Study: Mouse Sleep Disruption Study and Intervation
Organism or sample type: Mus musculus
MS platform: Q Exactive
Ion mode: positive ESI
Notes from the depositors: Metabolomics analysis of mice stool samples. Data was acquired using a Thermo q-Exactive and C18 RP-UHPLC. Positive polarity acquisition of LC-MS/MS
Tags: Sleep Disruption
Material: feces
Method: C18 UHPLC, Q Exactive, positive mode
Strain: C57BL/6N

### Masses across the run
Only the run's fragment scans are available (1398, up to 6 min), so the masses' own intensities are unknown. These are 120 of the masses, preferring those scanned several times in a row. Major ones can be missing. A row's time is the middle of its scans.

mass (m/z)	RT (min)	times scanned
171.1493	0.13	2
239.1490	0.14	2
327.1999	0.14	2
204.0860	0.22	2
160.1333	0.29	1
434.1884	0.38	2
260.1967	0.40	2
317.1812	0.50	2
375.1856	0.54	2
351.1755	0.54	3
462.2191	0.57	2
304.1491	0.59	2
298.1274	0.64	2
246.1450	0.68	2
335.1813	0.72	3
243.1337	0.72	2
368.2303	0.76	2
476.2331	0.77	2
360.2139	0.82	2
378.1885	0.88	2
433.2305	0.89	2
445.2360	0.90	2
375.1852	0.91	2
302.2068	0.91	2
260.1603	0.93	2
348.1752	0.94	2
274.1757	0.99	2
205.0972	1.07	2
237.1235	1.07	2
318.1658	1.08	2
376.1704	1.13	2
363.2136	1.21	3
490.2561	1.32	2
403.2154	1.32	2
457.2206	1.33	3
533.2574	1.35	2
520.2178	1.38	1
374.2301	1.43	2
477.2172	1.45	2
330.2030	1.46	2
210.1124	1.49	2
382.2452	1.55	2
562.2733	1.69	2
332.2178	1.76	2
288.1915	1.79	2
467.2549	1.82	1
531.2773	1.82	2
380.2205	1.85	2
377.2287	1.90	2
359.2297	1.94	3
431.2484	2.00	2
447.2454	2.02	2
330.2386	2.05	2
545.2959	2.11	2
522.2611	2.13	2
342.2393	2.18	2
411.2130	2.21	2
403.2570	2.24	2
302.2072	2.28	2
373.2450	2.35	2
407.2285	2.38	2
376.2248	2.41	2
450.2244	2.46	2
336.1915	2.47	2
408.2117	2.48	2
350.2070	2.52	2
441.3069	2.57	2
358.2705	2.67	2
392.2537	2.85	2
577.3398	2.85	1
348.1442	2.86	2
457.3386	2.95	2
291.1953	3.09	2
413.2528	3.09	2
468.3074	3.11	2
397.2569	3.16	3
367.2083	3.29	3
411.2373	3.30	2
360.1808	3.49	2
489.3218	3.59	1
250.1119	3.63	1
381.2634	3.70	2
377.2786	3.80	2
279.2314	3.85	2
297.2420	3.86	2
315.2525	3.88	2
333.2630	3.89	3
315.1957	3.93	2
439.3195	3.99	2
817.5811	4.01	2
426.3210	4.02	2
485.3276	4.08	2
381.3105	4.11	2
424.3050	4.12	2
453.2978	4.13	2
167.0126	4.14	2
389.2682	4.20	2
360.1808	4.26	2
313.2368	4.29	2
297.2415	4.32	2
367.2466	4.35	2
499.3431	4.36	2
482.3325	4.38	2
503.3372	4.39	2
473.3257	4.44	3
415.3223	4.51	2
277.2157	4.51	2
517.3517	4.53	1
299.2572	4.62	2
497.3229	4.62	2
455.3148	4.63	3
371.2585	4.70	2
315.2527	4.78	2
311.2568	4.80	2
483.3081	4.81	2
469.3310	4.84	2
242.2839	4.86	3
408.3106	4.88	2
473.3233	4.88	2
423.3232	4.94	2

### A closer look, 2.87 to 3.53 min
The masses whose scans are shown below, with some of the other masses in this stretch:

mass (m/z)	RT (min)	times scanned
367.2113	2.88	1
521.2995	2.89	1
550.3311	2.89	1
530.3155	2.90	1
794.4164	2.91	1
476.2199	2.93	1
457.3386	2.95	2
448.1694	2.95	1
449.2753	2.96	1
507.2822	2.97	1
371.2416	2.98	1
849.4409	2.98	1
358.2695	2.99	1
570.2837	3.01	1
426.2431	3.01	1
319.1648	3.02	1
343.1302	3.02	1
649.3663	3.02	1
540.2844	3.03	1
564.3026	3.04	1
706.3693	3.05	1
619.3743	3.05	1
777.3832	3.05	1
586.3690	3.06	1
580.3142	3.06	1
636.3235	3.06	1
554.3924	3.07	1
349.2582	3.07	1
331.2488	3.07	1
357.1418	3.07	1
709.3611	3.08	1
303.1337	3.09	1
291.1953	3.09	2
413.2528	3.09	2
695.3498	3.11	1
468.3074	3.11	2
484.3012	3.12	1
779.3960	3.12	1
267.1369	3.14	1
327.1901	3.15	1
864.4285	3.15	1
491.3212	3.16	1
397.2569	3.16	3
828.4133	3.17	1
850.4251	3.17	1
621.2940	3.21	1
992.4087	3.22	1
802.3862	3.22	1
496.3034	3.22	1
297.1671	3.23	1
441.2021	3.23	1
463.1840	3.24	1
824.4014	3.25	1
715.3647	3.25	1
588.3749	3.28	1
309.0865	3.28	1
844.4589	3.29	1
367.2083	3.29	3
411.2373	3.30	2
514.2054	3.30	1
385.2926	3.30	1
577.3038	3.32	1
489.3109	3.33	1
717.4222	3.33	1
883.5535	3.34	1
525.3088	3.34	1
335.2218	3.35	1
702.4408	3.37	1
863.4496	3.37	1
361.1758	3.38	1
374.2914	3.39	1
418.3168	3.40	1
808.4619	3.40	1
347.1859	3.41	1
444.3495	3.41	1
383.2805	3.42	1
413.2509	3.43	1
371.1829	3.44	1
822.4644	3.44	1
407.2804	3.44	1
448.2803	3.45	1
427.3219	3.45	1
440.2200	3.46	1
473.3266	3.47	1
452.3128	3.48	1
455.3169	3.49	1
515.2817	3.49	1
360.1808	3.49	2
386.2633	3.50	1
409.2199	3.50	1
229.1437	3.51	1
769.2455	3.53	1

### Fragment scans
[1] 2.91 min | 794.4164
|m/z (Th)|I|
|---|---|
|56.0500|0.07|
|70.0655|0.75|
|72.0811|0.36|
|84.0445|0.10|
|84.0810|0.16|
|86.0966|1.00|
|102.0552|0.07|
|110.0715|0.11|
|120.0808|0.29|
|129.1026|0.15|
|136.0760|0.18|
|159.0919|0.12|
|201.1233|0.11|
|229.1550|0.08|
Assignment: Small ions: 159.0919 C10H11N2+, 136.0760 C8H10NO+, 102.0552 C4H8NO2+, 86.0966 C5H12N+, 84.0810 C5H10N+, 84.0445 C4H6NO+, 72.0811 C4H10N+, 70.0655 C4H8N+, 56.0500 C3H6N+. Commonly read as 136.0760 (tyrosine immonium), 86.0966 (leucine or isoleucine immonium), 84.0810 (lysine or pipecolate immonium), though other structures fit. Formula: undetermined. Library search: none.

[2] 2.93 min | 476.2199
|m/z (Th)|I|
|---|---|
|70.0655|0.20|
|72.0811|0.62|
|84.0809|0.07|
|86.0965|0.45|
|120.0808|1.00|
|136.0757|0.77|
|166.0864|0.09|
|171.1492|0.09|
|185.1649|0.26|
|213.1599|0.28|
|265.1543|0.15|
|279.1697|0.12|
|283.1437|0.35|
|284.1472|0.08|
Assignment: Likely formula C27H29N3O5 ([M+H]+, ion C27H30N3O5+).
Peak formulas, by exact mass:
  283.1437 C17H19N2O2+
  279.1697 C15H23N2O3+
  265.1543 C14H21N2O3+
  213.1599 C11H21N2O2+
  185.1649 C10H21N2O+
  171.1492 C9H19N2O+
  166.0864 C9H12NO2+
  136.0757 C8H10NO+
  86.0965 C5H12N+
  84.0809 C5H10N+
  72.0811 C4H10N+
  70.0655 C4H8N+
Structure candidates for C27H29N3O5 [M+H]+, most likely first:
  Phe-Tyr-Phe, NC(Cc1ccccc1)C(=O)NC(Cc1ccc(O)cc1)C(=O)NC(Cc1ccccc1)C(=O)O (0.47)
  Phe-Phe-Tyr, NC(Cc1ccccc1)C(=O)NC(Cc1ccccc1)C(=O)NC(Cc1ccc(O)cc1)C(=O)O (0.10)
  Tyr-Phe-Phe, NC(Cc1ccc(O)cc1)C(=O)NC(Cc1ccccc1)C(=O)NC(Cc1ccccc1)C(=O)O (0.09)
  none of these (0.34)

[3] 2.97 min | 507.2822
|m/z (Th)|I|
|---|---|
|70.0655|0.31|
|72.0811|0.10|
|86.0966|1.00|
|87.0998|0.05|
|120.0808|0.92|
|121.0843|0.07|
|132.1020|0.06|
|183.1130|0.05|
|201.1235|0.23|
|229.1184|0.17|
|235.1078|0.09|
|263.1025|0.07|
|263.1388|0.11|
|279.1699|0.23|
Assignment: Likely formula C25H38N4O7 ([M+H]+, ion C25H39N4O7+). Class: Polypeptides.
Peak formulas, by exact mass:
  279.1699 C15H23N2O3+
  263.1388 C14H19N2O3+
  263.1025 C13H15N2O4+
  235.1078 C12H15N2O3+
  229.1184 C10H17N2O4+
  201.1235 C9H17N2O3+
  183.1130 C9H15N2O2+
  132.1020 C6H14NO2+
  86.0966 C5H12N+
  72.0811 C4H10N+
  70.0655 C4H8N+

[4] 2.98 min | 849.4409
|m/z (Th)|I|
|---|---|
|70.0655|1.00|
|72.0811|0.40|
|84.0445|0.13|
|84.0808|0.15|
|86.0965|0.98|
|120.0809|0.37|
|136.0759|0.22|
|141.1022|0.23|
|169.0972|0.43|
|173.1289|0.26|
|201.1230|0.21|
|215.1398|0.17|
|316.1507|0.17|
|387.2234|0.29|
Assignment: The ion is C39H61N8O13+.
Peak formulas, by exact mass:
  215.1398 C10H19N2O3+
  201.1230 C9H17N2O3+
  173.1289 C8H17N2O2+
  169.0972 C8H13N2O2+
  141.1022 C7H13N2O+
  136.0759 C8H10NO+
  86.0965 C5H12N+
  84.0808 C5H10N+
  84.0445 C4H6NO+
  72.0811 C4H10N+
  70.0655 C4H8N+

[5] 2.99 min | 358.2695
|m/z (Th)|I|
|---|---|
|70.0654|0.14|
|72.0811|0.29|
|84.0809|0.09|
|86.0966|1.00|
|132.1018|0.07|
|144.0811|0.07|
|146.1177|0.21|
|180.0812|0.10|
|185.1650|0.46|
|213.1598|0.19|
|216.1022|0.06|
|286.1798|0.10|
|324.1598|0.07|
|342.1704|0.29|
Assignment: Likely formula C18H35N3O4 ([M+H]+, ion C18H36N3O4+).
Peak formulas, by exact mass:
  213.1598 C11H21N2O2+
  185.1650 C10H21N2O+
  180.0812 C13H10N+
  146.1177 C7H16NO2+
  144.0811 C10H10N+
  132.1018 C6H14NO2+
  86.0966 C5H12N+
  84.0809 C5H10N+
  72.0811 C4H10N+
  70.0654 C4H8N+

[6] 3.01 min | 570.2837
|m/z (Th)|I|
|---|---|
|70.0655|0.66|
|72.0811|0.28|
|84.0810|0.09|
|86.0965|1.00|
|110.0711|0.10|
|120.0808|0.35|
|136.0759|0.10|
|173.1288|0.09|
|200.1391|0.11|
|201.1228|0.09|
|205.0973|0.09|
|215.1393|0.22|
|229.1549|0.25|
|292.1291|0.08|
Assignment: Small ions: 136.0759 C8H10NO+, 110.0711 C5H8N3+, 86.0965 C5H12N+, 84.0810 C5H10N+, 72.0811 C4H10N+, 70.0655 C4H8N+. Commonly read as 86.0965 (leucine or isoleucine immonium), 70.0655 (proline immonium), though other structures fit. Formula: undetermined. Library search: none.

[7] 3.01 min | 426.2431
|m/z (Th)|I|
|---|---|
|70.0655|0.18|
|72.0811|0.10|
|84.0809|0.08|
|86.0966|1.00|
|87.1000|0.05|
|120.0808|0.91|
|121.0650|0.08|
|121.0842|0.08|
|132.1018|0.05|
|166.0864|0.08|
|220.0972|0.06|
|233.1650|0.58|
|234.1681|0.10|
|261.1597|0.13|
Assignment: Small ions: 121.0650 C8H9O+, 86.0966 C5H12N+, 84.0809 C5H10N+, 72.0811 C4H10N+, 70.0655 C4H8N+. Commonly read as 86.0966 (leucine or isoleucine immonium), 70.0655 (proline immonium), though other structures fit. Formula: undetermined. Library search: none.

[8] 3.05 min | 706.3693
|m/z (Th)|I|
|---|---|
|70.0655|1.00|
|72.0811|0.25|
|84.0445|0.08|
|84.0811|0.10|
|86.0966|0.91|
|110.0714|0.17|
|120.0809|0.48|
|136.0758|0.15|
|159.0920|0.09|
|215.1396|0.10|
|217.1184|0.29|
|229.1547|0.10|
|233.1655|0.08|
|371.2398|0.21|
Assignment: Small ions: 159.0920 C10H11N2+, 86.0966 C5H12N+, 84.0811 C5H10N+, 84.0445 C4H6NO+, 72.0811 C4H10N+, 70.0655 C4H8N+. Commonly read as 86.0966 (leucine or isoleucine immonium), 70.0655 (proline immonium), though other structures fit. Formula: undetermined. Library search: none.

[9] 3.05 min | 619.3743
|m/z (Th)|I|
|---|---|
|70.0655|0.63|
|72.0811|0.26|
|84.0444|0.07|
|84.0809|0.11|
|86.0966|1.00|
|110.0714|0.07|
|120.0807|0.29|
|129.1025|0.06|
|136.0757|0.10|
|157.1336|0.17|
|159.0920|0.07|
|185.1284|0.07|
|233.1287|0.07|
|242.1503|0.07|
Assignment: Small ions: 159.0920 C10H11N2+, 86.0966 C5H12N+, 84.0809 C5H10N+, 84.0444 C4H6NO+, 72.0811 C4H10N+, 70.0655 C4H8N+. Commonly read as 86.0966 (leucine or isoleucine immonium), 70.0655 (proline immonium), though other structures fit. Formula: undetermined. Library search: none.

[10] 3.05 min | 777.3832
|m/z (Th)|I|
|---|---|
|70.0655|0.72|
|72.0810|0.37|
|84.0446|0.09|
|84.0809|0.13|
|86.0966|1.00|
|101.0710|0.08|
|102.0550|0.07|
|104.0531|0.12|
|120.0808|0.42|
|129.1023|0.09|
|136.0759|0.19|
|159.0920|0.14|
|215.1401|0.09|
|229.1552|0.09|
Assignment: Small ions: 159.0920 C10H11N2+, 136.0759 C8H10NO+, 102.0550 C4H8NO2+, 101.0710 C4H9N2O+, 86.0966 C5H12N+, 84.0809 C5H10N+, 84.0446 C4H6NO+, 72.0810 C4H10N+, 70.0655 C4H8N+. Commonly read as 136.0759 (tyrosine immonium), 86.0966 (leucine or isoleucine immonium), 70.0655 (proline immonium), though other structures fit. Formula: undetermined. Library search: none.

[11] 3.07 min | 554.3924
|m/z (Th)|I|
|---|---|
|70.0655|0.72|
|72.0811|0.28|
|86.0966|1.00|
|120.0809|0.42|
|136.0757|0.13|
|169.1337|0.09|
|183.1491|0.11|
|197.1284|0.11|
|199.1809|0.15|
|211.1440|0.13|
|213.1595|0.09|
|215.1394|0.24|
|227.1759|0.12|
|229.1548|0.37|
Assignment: Likely formula C28H51N5O6 ([M+H]+, ion C28H52N5O6+).
Peak formulas, by exact mass:
  229.1548 C11H21N2O3+
  227.1759 C12H23N2O2+
  215.1394 C10H19N2O3+
  213.1595 C11H21N2O2+
  211.1440 C11H19N2O2+
  199.1809 C11H23N2O+
  197.1284 C10H17N2O2+
  183.1491 C10H19N2O+
  169.1337 C9H17N2O+
  136.0757 C8H10NO+
  86.0966 C5H12N+
  72.0811 C4H10N+
  70.0655 C4H8N+

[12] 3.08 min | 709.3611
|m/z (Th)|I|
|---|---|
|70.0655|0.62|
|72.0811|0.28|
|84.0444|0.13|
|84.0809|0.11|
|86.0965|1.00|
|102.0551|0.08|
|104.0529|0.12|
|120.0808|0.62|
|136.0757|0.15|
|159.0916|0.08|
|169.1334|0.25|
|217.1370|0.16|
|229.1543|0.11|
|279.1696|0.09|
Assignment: Small ions: 159.0916 C10H11N2+, 102.0551 C4H8NO2+, 86.0965 C5H12N+, 84.0809 C5H10N+, 84.0444 C4H6NO+, 72.0811 C4H10N+, 70.0655 C4H8N+. Commonly read as 86.0965 (leucine or isoleucine immonium), 70.0655 (proline immonium), though other structures fit. Formula: undetermined. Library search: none.

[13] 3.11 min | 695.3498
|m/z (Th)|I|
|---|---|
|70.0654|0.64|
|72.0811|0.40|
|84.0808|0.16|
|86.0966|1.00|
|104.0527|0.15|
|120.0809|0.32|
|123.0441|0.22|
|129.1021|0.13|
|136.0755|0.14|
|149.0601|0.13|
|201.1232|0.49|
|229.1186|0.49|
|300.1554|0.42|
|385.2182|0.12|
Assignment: Small ions: 86.0966 C5H12N+, 84.0808 C5H10N+, 72.0811 C4H10N+, 70.0654 C4H8N+. Commonly read as 86.0966 (leucine or isoleucine immonium), 84.0808 (lysine or pipecolate immonium), 70.0654 (proline immonium), though other structures fit. Formula: undetermined. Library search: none.

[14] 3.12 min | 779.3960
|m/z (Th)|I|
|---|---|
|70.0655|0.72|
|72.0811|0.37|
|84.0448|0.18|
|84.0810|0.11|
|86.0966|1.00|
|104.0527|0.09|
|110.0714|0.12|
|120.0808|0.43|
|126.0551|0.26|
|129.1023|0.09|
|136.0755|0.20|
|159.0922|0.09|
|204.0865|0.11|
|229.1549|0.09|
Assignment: Small ions: 159.0922 C10H11N2+, 126.0551 C6H8NO2+, 86.0966 C5H12N+, 84.0810 C5H10N+, 84.0448 C4H6NO+, 72.0811 C4H10N+, 70.0655 C4H8N+. Commonly read as 86.0966 (leucine or isoleucine immonium), 84.0448 (glutamate or glutamine fragment), 70.0655 (proline immonium), though other structures fit. Formula: undetermined. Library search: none.

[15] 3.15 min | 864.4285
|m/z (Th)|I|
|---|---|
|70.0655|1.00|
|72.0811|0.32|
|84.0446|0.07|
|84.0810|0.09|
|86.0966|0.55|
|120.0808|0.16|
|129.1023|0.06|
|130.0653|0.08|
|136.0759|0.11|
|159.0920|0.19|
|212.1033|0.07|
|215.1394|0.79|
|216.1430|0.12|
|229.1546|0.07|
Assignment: Small ions: 159.0920 C10H11N2+, 136.0759 C8H10NO+, 130.0653 C9H8N+, 86.0966 C5H12N+, 84.0810 C5H10N+, 84.0446 C4H6NO+, 72.0811 C4H10N+, 70.0655 C4H8N+. Commonly read as 159.0920 (tryptophan immonium), 86.0966 (leucine or isoleucine immonium), 70.0655 (proline immonium), though other structures fit. Formula: undetermined. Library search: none.

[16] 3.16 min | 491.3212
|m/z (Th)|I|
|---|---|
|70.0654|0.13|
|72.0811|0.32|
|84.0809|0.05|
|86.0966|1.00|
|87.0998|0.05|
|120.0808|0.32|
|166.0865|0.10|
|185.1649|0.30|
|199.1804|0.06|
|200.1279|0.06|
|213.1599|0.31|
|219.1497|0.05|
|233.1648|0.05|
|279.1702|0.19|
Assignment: Likely formula C26H42N4O5 ([M+H]+, ion C26H43N4O5+).
Peak formulas, by exact mass:
  279.1702 C15H23N2O3+
  233.1648 C14H21N2O+
  219.1497 C13H19N2O+
  213.1599 C11H21N2O2+
  200.1279 C10H18NO3+
  199.1804 C11H23N2O+
  185.1649 C10H21N2O+
  166.0865 C9H12NO2+
  86.0966 C5H12N+
  84.0809 C5H10N+
  72.0811 C4H10N+
  70.0654 C4H8N+

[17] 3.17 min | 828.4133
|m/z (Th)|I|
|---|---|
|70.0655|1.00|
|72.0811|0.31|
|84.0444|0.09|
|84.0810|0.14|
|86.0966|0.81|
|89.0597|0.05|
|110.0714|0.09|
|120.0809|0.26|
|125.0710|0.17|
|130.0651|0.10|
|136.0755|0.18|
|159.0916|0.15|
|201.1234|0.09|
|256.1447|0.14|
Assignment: Small ions: 159.0916 C10H11N2+, 130.0651 C9H8N+, 86.0966 C5H12N+, 84.0810 C5H10N+, 84.0444 C4H6NO+, 72.0811 C4H10N+, 70.0655 C4H8N+. Commonly read as 159.0916 (tryptophan immonium), 86.0966 (leucine or isoleucine immonium), 70.0655 (proline immonium), though other structures fit. Formula: undetermined. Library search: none.

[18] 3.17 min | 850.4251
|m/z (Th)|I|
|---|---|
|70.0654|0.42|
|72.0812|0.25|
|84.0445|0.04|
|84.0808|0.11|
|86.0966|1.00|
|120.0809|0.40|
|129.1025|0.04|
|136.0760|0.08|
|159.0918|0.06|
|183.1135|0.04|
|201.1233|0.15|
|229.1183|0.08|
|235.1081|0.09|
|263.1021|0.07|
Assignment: Small ions: 159.0918 C10H11N2+, 136.0760 C8H10NO+, 86.0966 C5H12N+, 84.0808 C5H10N+, 72.0812 C4H10N+, 70.0654 C4H8N+. Commonly read as 86.0966 (leucine or isoleucine immonium), 70.0654 (proline immonium), though other structures fit. Formula: undetermined. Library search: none.

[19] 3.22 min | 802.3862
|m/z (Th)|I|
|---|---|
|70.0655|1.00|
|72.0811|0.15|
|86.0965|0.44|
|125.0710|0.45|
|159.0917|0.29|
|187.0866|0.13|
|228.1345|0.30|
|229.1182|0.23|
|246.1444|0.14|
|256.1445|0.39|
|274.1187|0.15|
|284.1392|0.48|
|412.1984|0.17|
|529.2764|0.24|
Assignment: Likely formula C40H51N9O9 ([M+H]+, ion C40H52N9O9+).
Peak formulas, by exact mass:
  284.1392 C16H18N3O2+
  274.1187 C14H16N3O3+
  256.1445 C15H18N3O+
  246.1444 C10H20N3O4+
  229.1182 C10H17N2O4+
  228.1345 C10H18N3O3+
  187.0866 C11H11N2O+
  159.0917 C10H11N2+
  125.0710 C6H9N2O+
  86.0965 C5H12N+
  72.0811 C4H10N+
  70.0655 C4H8N+
Structure candidates for C40H51N9O9 [M+H]+, most likely first:
  CC(C)C(NC(=O)C(CCC(N)=O)NC(=O)C(Cc1c[nH]c2ccccc12)NC(=O)C1CCCN1C(=O)C(Cc1c[nH]c2ccccc12)NC(=O)C(N)CO)C(=O)O (in silico) (0.12)
  none of these (0.88)

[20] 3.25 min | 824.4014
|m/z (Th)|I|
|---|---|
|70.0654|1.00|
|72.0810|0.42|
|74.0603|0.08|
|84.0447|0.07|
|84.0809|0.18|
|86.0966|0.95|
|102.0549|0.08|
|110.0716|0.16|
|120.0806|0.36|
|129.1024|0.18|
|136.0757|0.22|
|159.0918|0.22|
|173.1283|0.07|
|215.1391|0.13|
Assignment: Small ions: 159.0918 C10H11N2+, 102.0549 C4H8NO2+, 86.0966 C5H12N+, 84.0809 C5H10N+, 84.0447 C4H6NO+, 74.0603 C3H8NO+, 72.0810 C4H10N+, 70.0654 C4H8N+. Commonly read as 159.0918 (tryptophan immonium), 86.0966 (leucine or isoleucine immonium), 84.0809 (lysine or pipecolate immonium), though other structures fit. Formula: undetermined. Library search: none.

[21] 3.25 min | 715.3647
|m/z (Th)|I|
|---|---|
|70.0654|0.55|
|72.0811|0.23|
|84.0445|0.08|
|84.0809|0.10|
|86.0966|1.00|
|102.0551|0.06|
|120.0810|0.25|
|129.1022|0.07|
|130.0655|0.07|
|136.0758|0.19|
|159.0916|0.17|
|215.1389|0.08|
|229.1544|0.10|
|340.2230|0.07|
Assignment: Small ions: 159.0916 C10H11N2+, 130.0655 C9H8N+, 102.0551 C4H8NO2+, 86.0966 C5H12N+, 84.0809 C5H10N+, 84.0445 C4H6NO+, 72.0811 C4H10N+, 70.0654 C4H8N+. Commonly read as 159.0916 (tryptophan immonium), 86.0966 (leucine or isoleucine immonium), 70.0654 (proline immonium), though other structures fit. Formula: undetermined. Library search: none.

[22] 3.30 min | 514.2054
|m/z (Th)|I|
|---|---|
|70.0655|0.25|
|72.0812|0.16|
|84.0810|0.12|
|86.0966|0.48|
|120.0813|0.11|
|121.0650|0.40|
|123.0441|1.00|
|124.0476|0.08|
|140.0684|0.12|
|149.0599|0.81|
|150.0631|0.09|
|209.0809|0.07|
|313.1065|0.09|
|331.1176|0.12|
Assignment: Small ions: 121.0650 C8H9O+, 86.0966 C5H12N+, 84.0810 C5H10N+, 72.0812 C4H10N+, 70.0655 C4H8N+. Commonly read as 86.0966 (leucine or isoleucine immonium), 70.0655 (proline immonium), though other structures fit. Formula: undetermined. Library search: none.

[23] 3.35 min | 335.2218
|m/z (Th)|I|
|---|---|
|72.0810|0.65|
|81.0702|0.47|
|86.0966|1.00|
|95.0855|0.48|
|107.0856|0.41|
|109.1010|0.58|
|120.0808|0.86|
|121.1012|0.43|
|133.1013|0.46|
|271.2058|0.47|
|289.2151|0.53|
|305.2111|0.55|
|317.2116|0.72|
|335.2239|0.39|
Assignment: Precursor loses H2O to 317.2116, CH2O to 305.2111, CH2O2 + H2O to 271.2058. Small ions: 133.1013 C10H13+, 121.1012 C9H13+, 109.1010 C8H13+, 107.0856 C8H11+, 95.0855 C7H11+, 86.0966 C5H12N+, 81.0702 C6H9+, 72.0810 C4H10N+. Commonly read as 86.0966 (leucine or isoleucine immonium), though other structures fit. Formula: undetermined. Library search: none.

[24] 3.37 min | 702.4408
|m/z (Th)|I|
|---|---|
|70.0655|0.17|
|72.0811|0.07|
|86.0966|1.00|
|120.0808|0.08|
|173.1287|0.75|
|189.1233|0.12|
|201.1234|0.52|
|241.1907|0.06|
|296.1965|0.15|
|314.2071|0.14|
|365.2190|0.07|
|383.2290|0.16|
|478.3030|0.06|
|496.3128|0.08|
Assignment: Small ions: 86.0966 C5H12N+, 72.0811 C4H10N+, 70.0655 C4H8N+. Commonly read as 86.0966 (leucine or isoleucine immonium), 70.0655 (proline immonium), though other structures fit. Formula: undetermined. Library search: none.

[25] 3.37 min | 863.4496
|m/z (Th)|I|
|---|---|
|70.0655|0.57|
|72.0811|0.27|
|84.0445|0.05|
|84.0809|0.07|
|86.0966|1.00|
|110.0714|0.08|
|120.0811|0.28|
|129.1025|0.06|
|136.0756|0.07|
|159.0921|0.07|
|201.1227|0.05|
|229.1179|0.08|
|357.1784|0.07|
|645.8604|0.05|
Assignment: Small ions: 159.0921 C10H11N2+, 86.0966 C5H12N+, 84.0809 C5H10N+, 84.0445 C4H6NO+, 72.0811 C4H10N+, 70.0655 C4H8N+. Commonly read as 86.0966 (leucine or isoleucine immonium), 70.0655 (proline immonium), though other structures fit. Formula: undetermined. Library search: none.

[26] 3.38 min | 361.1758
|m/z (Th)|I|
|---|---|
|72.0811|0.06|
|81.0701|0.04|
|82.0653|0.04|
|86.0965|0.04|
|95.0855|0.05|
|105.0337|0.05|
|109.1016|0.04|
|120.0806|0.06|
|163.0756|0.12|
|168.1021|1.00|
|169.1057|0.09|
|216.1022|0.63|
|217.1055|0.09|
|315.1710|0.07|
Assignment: Likely formula C19H24N2O5 ([M+H]+, ion C19H25N2O5+).
Peak formulas, by exact mass:
  315.1710 C18H23N2O3+
  216.1022 C13H14NO2+
  168.1021 C9H14NO2+
  163.0756 C10H11O2+
  109.1016 C8H13+
  105.0337 C7H5O+
  95.0855 C7H11+
  81.0701 C6H9+
  72.0811 C4H10N+

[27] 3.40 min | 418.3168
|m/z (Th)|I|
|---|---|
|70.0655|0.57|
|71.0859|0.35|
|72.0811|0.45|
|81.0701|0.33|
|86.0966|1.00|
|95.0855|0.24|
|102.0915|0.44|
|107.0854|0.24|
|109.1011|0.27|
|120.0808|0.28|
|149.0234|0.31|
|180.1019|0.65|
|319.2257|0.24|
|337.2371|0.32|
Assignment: Formula candidates: C22H44NO6+ 0.78. Assuming C22H44NO6+: assigned product ions: 337.2371 C20H33O4+, 319.2257 C20H31O3+, 180.1019 C10H14NO2+, 149.0234 C8H5O3+, 109.1011 C8H13+, 107.0854 C8H11+, 95.0855 C7H11+, 81.0701 C6H9+, 71.0859 C5H11+. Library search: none.

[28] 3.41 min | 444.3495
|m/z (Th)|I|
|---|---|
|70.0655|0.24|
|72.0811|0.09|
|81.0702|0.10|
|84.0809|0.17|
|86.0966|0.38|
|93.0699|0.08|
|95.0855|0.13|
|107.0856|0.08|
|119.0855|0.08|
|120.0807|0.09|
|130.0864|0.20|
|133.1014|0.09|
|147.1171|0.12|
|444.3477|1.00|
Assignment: Tentative composition C28H46NO3+.
Peak formulas, by exact mass:
  444.3477 C28H46NO3+ precursor
  147.1171 C11H15+
  133.1014 C10H13+
  130.0864 C6H12NO2+
  119.0855 C9H11+
  107.0856 C8H11+
  95.0855 C7H11+
  93.0699 C7H9+
  86.0966 C5H12N+
  84.0809 C5H10N+
  81.0702 C6H9+
  72.0811 C4H10N+
  70.0655 C4H8N+

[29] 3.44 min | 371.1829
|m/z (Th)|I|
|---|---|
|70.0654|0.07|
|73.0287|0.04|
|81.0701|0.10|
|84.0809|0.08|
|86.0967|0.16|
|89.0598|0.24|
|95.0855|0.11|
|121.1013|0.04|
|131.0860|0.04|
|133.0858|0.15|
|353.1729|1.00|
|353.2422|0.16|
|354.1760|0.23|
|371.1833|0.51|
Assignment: Precursor loses H2O to 353.1729. Small ions: 95.0855 C7H11+, 89.0598 C4H9O2+, 86.0967 C5H12N+, 84.0809 C5H10N+, 81.0701 C6H9+, 70.0654 C4H8N+. Commonly read as 89.0598 (polyethylene glycol unit), 86.0967 (leucine or isoleucine immonium), though other structures fit. Formula candidates: C17H27N2O7+ 0.14. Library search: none.

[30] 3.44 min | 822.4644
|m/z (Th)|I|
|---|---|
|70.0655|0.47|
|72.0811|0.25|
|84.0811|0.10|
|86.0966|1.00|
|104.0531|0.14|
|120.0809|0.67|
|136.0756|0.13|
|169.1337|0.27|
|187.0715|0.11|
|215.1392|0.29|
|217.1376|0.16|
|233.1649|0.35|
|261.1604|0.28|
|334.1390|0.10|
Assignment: Tentative composition C41H69NNaO14+. This ion alone may not settle the call.
Peak formulas, by exact mass:
  136.0756 C8H10NO+
  86.0966 C5H12N+
  84.0811 C5H10N+
  72.0811 C4H10N+
  70.0655 C4H8N+

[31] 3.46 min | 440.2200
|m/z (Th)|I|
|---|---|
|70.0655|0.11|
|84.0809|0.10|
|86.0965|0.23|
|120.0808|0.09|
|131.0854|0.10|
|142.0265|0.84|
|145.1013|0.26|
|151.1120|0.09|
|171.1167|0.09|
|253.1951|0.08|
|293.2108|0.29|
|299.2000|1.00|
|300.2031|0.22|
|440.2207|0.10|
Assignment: Precursor loses C2H8NO4P to 299.2000. Small ions: 171.1167 C13H15+, 151.1120 C10H15O+, 145.1013 C11H13+, 131.0854 C10H11+, 86.0965 C5H12N+, 84.0809 C5H10N+, 70.0655 C4H8N+. Commonly read as 86.0965 (leucine or isoleucine immonium), though other structures fit. Formula: undetermined. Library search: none. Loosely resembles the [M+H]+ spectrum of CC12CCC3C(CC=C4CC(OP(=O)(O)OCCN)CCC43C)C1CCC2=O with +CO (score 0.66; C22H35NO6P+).

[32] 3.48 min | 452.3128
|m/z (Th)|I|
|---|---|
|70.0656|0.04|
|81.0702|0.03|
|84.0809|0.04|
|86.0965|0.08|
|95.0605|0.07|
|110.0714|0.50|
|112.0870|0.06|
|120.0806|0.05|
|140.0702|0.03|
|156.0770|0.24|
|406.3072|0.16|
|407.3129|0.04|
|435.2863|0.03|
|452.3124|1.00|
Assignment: Likely formula C24H41N3O5 ([M+H]+, ion C24H42N3O5+). A better scan would help confirm this.
Peak formulas, by exact mass:
  452.3124 C24H42N3O5+ precursor
  435.2863 C24H39N2O5+
  406.3072 C23H40N3O3+
  156.0770 C6H10N3O2+
  140.0702 C7H10NO2+
  112.0870 C5H10N3+
  110.0714 C5H8N3+
  95.0605 C5H7N2+
  86.0965 C5H12N+
  84.0809 C5H10N+
  81.0702 C6H9+
  70.0656 C4H8N+
Structure candidates for C24H41N3O5 [M+H]+, most likely first:
  O=C(O)CCCCCCCCCCCCCCCCC(=O)NC(Cc1cnc[nH]1)C(=O)O (in silico) (0.16)
  none of these (0.84)

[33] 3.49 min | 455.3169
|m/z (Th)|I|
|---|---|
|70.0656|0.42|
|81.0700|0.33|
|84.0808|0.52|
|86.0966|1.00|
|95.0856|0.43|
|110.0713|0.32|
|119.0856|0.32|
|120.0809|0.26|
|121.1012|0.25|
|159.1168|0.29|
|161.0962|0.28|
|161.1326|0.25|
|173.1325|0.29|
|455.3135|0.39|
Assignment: Small ions: 173.1325 C13H17+, 161.1326 C12H17+, 159.1168 C12H15+, 121.1012 C9H13+, 119.0856 C9H11+, 95.0856 C7H11+, 86.0966 C5H12N+, 84.0808 C5H10N+, 81.0700 C6H9+, 70.0656 C4H8N+. Commonly read as 86.0966 (leucine or isoleucine immonium), 84.0808 (lysine or pipecolate immonium), 70.0656 (proline immonium), though other structures fit. Formula candidates: C30H39N4+ 0.21. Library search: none.

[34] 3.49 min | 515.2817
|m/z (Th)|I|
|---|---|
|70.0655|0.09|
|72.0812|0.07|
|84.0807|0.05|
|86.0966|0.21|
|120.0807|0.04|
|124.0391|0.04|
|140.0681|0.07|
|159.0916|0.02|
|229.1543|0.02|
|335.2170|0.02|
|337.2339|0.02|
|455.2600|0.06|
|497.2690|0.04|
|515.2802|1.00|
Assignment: Precursor loses C2H4O2 to 455.2600. Small ions: 159.0916 C10H11N2+, 86.0966 C5H12N+, 84.0807 C5H10N+, 72.0812 C4H10N+, 70.0655 C4H8N+. Commonly read as 86.0966 (leucine or isoleucine immonium), 84.0807 (lysine or pipecolate immonium), 70.0655 (proline immonium), though other structures fit. Formula: undetermined. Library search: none.

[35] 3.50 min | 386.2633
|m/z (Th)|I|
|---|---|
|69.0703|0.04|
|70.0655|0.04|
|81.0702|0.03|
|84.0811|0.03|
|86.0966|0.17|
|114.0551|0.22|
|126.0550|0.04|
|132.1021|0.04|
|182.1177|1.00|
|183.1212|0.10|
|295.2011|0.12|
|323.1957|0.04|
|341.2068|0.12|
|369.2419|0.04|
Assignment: Precursor loses C2H7N to 341.2068, C3H9NO2 to 295.2011. Small ions: 114.0551 C5H8NO2+, 86.0966 C5H12N+. Commonly read as 86.0966 (leucine or isoleucine immonium), though other structures fit. Formula: undetermined. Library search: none.

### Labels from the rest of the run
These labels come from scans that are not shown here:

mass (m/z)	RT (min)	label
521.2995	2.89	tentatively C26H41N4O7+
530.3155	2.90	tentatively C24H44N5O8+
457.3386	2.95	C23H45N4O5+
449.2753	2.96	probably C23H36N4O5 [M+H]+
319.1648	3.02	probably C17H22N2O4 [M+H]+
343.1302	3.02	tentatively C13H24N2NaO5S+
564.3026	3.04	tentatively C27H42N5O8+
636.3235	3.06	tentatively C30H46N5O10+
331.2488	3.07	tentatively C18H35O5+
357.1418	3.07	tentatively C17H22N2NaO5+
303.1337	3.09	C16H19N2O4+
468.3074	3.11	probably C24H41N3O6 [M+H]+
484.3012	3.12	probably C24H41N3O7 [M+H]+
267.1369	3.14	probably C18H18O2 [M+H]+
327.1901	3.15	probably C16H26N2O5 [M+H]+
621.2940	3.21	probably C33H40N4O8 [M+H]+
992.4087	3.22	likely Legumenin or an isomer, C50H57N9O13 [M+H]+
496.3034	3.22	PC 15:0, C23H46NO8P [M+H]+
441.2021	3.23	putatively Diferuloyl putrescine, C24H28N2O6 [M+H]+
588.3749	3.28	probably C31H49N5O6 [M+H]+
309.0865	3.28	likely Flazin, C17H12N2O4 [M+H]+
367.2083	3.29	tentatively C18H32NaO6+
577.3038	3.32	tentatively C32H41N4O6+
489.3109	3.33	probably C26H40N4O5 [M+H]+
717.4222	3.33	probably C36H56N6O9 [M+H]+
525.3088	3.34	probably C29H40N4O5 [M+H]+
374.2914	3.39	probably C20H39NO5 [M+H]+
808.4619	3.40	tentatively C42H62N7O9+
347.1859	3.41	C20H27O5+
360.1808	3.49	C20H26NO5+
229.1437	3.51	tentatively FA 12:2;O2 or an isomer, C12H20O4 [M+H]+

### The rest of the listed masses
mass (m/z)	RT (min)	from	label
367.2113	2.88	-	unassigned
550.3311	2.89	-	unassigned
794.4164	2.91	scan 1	unassigned
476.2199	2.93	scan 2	probably C27H29N3O5 [M+H]+
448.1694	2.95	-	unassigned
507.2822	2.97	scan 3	probably C25H38N4O7 [M+H]+
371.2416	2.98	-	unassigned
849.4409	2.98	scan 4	C39H61N8O13+
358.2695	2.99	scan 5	probably C18H35N3O4 [M+H]+
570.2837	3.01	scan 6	unassigned
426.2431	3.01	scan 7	unassigned
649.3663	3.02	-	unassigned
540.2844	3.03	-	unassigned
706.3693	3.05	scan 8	unassigned
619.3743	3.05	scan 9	unassigned
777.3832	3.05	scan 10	unassigned
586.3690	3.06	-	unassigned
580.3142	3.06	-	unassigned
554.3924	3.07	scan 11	probably C28H51N5O6 [M+H]+
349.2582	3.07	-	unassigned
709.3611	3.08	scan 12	unassigned
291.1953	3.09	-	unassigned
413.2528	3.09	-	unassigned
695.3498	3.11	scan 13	unassigned
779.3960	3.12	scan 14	unassigned
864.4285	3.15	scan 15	unassigned
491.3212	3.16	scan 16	probably C26H42N4O5 [M+H]+
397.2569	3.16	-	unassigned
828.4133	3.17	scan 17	unassigned
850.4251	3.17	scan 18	unassigned
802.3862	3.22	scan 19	probably C40H51N9O9 [M+H]+
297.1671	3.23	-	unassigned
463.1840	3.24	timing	probably [M+Na]+ of the molecule that gives 441.2021 (putatively Diferuloyl putrescine)
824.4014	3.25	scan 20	unassigned
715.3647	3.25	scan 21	unassigned
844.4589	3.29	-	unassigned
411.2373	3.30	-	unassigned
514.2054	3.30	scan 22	unassigned
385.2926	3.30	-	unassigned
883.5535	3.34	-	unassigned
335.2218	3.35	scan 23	unassigned
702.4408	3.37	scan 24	unassigned
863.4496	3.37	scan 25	unassigned
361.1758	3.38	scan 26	probably C19H24N2O5 [M+H]+
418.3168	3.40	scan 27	unassigned
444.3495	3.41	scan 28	tentatively C28H46NO3+
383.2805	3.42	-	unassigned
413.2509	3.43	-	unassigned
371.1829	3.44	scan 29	unassigned
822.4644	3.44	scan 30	tentatively C41H69NNaO14+
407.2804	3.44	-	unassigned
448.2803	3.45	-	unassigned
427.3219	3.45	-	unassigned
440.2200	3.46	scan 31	unassigned
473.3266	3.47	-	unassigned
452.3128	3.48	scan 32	probably C24H41N3O5 [M+H]+
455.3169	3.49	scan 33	unassigned
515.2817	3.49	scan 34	unassigned
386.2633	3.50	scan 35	unassigned
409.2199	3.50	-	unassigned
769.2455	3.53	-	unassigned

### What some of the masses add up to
- At 3.23 min, 2 masses probably come from one molecule, putatively Diferuloyl putrescine (C24H28N2O6): 441.2021 [M+H]+ and 463.1840 [M+Na]+.